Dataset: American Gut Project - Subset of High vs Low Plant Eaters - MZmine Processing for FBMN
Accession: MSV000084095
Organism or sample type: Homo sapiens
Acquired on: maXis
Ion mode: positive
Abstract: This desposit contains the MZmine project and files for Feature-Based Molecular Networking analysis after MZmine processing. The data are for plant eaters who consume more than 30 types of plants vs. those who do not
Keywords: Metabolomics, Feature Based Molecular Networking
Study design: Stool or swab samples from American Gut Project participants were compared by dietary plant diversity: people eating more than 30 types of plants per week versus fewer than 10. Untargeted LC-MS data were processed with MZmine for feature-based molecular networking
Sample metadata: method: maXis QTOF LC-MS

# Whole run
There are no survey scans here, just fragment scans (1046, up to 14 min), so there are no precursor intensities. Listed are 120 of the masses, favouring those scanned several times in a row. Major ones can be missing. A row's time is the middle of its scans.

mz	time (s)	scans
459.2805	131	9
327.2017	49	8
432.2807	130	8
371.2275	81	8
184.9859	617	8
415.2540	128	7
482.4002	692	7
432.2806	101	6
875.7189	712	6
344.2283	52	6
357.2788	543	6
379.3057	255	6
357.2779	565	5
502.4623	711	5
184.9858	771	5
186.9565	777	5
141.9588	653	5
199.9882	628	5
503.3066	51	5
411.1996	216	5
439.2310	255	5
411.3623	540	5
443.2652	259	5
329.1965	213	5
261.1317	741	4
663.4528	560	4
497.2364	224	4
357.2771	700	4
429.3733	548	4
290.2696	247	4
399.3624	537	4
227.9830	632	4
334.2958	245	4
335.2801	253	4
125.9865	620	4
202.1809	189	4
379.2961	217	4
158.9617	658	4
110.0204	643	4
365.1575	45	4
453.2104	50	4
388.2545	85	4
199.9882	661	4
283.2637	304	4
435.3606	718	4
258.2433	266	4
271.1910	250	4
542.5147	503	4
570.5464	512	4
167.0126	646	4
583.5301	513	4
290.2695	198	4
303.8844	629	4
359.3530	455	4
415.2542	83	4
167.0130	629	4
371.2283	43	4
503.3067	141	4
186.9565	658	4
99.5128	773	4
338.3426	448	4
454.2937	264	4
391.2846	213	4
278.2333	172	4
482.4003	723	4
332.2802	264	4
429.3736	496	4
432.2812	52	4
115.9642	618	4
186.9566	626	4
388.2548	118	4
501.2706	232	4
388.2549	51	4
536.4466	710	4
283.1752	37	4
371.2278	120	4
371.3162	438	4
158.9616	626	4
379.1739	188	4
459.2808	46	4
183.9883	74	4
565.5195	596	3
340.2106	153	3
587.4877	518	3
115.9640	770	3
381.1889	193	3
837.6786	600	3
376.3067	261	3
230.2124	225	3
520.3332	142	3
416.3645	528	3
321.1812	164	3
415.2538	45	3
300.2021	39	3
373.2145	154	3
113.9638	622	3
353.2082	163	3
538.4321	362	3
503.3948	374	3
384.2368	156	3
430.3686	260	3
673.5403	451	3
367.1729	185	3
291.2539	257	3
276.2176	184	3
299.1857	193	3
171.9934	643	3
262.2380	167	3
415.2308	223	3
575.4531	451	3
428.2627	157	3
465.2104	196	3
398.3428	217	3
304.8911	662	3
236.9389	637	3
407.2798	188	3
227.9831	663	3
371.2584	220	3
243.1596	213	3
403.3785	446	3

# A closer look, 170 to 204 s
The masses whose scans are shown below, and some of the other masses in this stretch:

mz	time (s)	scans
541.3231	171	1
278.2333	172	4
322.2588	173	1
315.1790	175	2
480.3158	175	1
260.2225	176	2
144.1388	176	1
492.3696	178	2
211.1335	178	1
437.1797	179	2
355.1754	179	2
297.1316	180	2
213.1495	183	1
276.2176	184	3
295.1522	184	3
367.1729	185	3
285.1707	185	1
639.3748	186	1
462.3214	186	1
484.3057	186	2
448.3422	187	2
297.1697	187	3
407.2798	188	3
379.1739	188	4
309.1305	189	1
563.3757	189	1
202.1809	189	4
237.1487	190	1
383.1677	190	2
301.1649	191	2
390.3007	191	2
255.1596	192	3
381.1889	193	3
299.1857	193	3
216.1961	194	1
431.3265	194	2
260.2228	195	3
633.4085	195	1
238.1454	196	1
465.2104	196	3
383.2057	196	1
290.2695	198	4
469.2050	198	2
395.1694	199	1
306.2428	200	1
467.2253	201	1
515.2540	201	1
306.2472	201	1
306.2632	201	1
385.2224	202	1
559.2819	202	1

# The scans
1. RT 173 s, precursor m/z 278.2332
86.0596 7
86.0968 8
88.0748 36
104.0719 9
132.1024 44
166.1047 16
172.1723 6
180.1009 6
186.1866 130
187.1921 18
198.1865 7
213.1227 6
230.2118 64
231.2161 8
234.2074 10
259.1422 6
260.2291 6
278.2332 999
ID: Best ion formula, uncertain: C14H32NO4+. This scan alone may not settle the call.

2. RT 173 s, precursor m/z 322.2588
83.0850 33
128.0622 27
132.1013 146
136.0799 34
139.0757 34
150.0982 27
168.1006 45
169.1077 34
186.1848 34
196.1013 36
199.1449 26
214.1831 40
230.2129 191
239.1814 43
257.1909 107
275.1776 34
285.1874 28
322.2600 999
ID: Unassigned.

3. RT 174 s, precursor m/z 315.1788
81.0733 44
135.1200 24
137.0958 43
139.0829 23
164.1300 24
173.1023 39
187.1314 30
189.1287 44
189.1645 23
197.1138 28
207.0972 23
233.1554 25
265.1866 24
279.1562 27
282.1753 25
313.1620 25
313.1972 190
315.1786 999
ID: By mass alone: 137.0958 C9H13O+.

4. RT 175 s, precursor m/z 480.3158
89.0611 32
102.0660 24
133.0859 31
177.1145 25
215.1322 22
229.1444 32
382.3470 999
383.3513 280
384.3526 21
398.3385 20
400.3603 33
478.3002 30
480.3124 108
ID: C27H46NO4S+; most likely C27H45NO4S as [M+H]+. No structure assigned.

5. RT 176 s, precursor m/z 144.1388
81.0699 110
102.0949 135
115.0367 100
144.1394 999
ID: Best ion formula, uncertain: C8H18NO+. This scan alone may not settle the call.

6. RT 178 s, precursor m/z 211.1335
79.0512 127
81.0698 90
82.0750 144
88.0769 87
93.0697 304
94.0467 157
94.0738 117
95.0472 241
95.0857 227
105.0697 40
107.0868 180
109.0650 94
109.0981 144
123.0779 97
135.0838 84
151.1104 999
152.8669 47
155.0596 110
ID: Ion formula C12H19O3+; adduct and structure open. This scan alone may not settle the call.

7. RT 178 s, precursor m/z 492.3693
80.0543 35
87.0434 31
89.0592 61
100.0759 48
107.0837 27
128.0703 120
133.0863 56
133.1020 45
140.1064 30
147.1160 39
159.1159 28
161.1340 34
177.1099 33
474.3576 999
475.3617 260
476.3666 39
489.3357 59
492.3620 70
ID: Assigned ions: 474.3576 C29H48NO4+, 133.1020 C10H13+, 128.0703 C6H10NO2+, 100.0759 C5H10NO+. C29H50NO5+; most likely C29H49NO5 as [M+H]+. No structure assigned.

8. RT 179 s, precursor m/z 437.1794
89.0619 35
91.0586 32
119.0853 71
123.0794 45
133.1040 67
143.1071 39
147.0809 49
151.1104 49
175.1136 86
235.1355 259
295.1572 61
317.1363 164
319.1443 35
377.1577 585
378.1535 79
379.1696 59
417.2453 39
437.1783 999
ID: Best ion formula, uncertain: C20H30NaO9+. This scan alone may not settle the call.

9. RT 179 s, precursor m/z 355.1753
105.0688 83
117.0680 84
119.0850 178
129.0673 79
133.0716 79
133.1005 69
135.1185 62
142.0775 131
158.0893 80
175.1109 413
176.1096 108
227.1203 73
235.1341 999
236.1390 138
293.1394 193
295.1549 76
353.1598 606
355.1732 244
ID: Fragments: 293.1394 C16H21O5+, 175.1109 C12H15O+, 119.0850 C9H11+. C18H27O7+; most likely C18H26O7 as [M+H]+. No structure assigned.

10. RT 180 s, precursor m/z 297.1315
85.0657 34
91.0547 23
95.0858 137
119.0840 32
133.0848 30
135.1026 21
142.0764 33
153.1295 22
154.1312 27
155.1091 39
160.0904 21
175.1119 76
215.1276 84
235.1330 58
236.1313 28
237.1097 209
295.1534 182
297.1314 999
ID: C13H22NaO6+; most likely C13H22O6 as [M+Na]+. No structure assigned. This scan alone may not settle the call.
Chance of each structure for C13H22O6 [M+Na]+:
17% 2,2-bis(acetyloxymethyl)pentyl acetate, CCCC(COC(C)=O)(COC(C)=O)COC(C)=O
8% (3,5-diacetyloxy-2,4-dimethylpentyl) acetate, CC(=O)OCC(C)C(OC(C)=O)C(C)COC(C)=O
75% none of these

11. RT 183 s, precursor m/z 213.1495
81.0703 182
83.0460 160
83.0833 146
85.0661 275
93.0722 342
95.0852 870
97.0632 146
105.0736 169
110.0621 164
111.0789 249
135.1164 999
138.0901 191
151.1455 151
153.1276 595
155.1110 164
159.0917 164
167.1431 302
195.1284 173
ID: Best ion formula, uncertain: C12H21O3+. This scan alone may not settle the call.

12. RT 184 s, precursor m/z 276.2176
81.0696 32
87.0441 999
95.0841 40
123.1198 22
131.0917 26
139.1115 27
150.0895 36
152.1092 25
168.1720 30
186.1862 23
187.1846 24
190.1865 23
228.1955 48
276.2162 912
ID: Best ion formula, uncertain: C14H30NO4+. This scan alone may not settle the call.

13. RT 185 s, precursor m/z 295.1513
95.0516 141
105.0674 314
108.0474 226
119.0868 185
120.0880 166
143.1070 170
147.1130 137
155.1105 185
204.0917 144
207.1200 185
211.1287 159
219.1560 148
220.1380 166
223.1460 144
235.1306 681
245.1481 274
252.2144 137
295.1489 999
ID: Neutral losses: C2H4O2 to 235.1306. By mass alone: 147.1130 C6H15N2O2+, 143.1070 C8H15O2+.

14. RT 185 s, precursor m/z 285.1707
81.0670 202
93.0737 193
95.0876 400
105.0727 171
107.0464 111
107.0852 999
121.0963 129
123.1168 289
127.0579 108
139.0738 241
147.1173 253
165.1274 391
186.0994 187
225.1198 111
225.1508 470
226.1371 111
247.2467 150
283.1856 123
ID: Neutral losses: C6H10O5 to 123.1168. By mass alone: 165.1274 C11H17O+, 147.1173 C11H15+, 123.1168 C9H15+, 107.0852 C8H11+.

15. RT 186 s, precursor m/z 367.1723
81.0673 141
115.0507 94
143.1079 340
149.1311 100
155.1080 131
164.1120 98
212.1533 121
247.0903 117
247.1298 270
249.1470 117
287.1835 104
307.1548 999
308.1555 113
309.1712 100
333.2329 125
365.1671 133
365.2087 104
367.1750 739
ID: Best ion formula, uncertain: C17H28NaO7+. This scan alone may not settle the call.

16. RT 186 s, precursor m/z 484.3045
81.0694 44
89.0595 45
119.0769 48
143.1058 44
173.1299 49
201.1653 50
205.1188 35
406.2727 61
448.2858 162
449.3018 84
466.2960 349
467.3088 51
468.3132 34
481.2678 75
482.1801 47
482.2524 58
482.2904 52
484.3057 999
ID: Best ion formula, uncertain: C29H42NO5+. This scan alone may not settle the call.

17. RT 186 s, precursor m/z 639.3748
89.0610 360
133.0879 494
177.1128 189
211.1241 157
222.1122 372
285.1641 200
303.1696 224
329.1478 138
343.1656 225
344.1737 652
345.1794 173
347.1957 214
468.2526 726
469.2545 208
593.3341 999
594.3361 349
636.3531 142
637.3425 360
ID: C35H51N4O7+; most likely C35H50N4O7 as [M+H]+. No structure assigned. Class: Tetrapyrroles and derivatives. This scan alone may not settle the call.

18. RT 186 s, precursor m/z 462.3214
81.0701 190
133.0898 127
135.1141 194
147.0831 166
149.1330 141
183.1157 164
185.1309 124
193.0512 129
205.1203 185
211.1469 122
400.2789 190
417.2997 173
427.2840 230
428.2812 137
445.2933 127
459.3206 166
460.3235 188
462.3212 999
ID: Assigned product ions: 427.2840 C27H39O4+, 81.0701 C6H9+. Best ion formula, uncertain: C27H44NO5+.

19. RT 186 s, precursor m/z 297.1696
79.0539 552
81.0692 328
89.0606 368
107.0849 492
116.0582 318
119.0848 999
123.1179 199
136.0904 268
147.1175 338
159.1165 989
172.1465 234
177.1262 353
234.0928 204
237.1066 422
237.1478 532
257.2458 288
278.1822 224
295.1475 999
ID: Best ion formula, uncertain: C16H25O5+.

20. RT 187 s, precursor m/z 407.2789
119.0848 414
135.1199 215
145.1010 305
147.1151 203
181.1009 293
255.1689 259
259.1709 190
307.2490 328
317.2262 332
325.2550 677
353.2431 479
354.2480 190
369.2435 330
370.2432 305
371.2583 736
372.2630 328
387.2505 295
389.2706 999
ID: Assigned product ions: 371.2583 C24H35O3+, 317.2262 C24H29+, 307.2490 C16H35O5+, 119.0848 C9H11+. Ion formula C24H39O5+; adduct and structure open.

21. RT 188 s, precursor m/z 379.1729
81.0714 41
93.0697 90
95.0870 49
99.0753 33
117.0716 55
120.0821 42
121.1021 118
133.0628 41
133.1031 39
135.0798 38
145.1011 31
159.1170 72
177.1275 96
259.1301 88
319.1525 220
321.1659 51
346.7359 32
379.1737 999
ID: Neutral losses: C2H4O2 to 319.1525. By mass alone: 159.1170 C12H15+, 145.1011 C11H13+, 93.0697 C7H9+.

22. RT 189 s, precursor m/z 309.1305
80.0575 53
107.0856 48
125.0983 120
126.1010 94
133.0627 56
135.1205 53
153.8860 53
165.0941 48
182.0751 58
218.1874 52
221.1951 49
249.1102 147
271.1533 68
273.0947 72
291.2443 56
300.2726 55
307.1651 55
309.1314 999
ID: Best ion formula, uncertain: C14H22NaO6+. This scan alone may not settle the call.

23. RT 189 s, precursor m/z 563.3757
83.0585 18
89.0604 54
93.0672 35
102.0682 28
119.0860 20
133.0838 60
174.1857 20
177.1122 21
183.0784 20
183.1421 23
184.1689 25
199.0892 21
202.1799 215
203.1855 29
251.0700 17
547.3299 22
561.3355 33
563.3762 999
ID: Ion formula C27H56NaO10+; adduct and structure open. This ion alone may not settle the call.

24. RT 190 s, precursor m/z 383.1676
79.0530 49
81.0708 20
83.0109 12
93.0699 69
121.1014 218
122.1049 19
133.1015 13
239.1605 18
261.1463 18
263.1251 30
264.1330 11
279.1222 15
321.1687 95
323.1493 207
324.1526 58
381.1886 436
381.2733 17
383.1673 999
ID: Fragment formulas: 323.1493 C17H23O6+, 121.1014 C9H13+, 93.0699 C7H9+. C17H28NaO8+; most likely C17H28O8 as [M+Na]+. No structure assigned.

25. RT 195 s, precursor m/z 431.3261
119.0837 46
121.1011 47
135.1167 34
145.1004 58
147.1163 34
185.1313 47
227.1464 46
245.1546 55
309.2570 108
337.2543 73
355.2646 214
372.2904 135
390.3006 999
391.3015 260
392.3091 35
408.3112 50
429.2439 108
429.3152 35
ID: Ranked ion formulas (unconfirmed): C26H43N2O3+ 0.18.

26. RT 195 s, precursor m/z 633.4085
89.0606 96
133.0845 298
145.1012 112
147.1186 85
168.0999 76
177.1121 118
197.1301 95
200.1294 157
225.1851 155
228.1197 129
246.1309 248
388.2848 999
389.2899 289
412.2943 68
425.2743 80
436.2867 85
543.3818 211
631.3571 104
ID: By mass alone: 145.1012 C11H13+.

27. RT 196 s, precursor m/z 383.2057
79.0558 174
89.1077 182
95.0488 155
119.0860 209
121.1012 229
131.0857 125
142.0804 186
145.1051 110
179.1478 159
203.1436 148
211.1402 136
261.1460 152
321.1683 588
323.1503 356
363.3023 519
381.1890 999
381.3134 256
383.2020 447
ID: By mass alone: 131.0857 C10H11+, 121.1012 C9H13+, 119.0860 C9H11+, 95.0488 C6H7O+, 89.1077 C4H13N2+.

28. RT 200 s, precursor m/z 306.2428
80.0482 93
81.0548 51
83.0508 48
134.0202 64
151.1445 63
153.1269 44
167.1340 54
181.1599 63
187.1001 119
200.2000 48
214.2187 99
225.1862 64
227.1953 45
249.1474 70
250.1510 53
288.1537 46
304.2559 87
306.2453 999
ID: No annotation.

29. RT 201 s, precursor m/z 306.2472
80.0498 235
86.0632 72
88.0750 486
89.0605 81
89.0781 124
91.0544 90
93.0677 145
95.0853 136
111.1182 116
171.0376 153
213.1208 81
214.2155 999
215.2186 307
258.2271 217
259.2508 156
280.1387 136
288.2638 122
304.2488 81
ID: By mass alone: 95.0853 C7H11+, 91.0544 C7H7+, 80.0498 C5H6N+.

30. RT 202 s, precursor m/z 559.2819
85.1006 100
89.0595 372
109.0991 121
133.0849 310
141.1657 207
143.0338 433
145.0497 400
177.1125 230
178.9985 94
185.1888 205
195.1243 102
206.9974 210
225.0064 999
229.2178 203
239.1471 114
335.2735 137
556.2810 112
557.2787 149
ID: By mass alone: 145.0497 C6H9O4+, 143.0338 C6H7O4+, 89.0595 C4H9O2+. Possible markers: 89.0595 (polyethylene glycol unit).

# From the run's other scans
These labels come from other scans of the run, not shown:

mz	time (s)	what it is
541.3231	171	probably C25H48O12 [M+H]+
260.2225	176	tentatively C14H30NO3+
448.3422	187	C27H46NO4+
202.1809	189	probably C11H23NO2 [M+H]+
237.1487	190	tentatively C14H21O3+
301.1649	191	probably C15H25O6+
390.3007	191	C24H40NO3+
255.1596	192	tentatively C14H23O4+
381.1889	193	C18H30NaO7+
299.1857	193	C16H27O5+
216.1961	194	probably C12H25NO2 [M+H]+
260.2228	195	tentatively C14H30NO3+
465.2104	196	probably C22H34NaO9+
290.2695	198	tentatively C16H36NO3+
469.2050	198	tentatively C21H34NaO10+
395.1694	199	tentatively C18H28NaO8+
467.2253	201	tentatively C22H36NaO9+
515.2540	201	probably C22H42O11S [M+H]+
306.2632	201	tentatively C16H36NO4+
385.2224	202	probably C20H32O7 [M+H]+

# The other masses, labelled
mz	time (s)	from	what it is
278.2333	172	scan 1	tentatively C14H32NO4+
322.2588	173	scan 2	unassigned
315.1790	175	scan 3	unassigned
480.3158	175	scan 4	probably C27H45NO4S [M+H]+
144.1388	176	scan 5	tentatively C8H18NO+
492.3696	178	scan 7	probably C29H49NO5 [M+H]+
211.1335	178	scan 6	probably C12H19O3+
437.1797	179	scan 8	tentatively C20H30NaO9+
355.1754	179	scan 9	probably C18H26O7 [M+H]+
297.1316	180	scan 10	probably C13H22O6 [M+Na]+
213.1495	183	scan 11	tentatively C12H21O3+
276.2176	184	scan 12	tentatively C14H30NO4+
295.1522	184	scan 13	unassigned
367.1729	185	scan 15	tentatively C17H28NaO7+
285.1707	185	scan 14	unassigned
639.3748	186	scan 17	probably C35H50N4O7 [M+H]+
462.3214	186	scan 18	tentatively C27H44NO5+
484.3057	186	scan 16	tentatively C29H42NO5+
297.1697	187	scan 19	tentatively C16H25O5+
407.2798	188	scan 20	probably C24H39O5+
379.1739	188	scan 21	unassigned
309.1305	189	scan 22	tentatively C14H22NaO6+
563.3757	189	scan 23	probably C27H56NaO10+
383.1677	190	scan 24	probably C17H28O8 [M+Na]+
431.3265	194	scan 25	unassigned
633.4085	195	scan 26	unassigned
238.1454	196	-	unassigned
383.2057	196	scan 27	unassigned
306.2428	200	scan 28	unassigned
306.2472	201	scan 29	unassigned
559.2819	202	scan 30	unassigned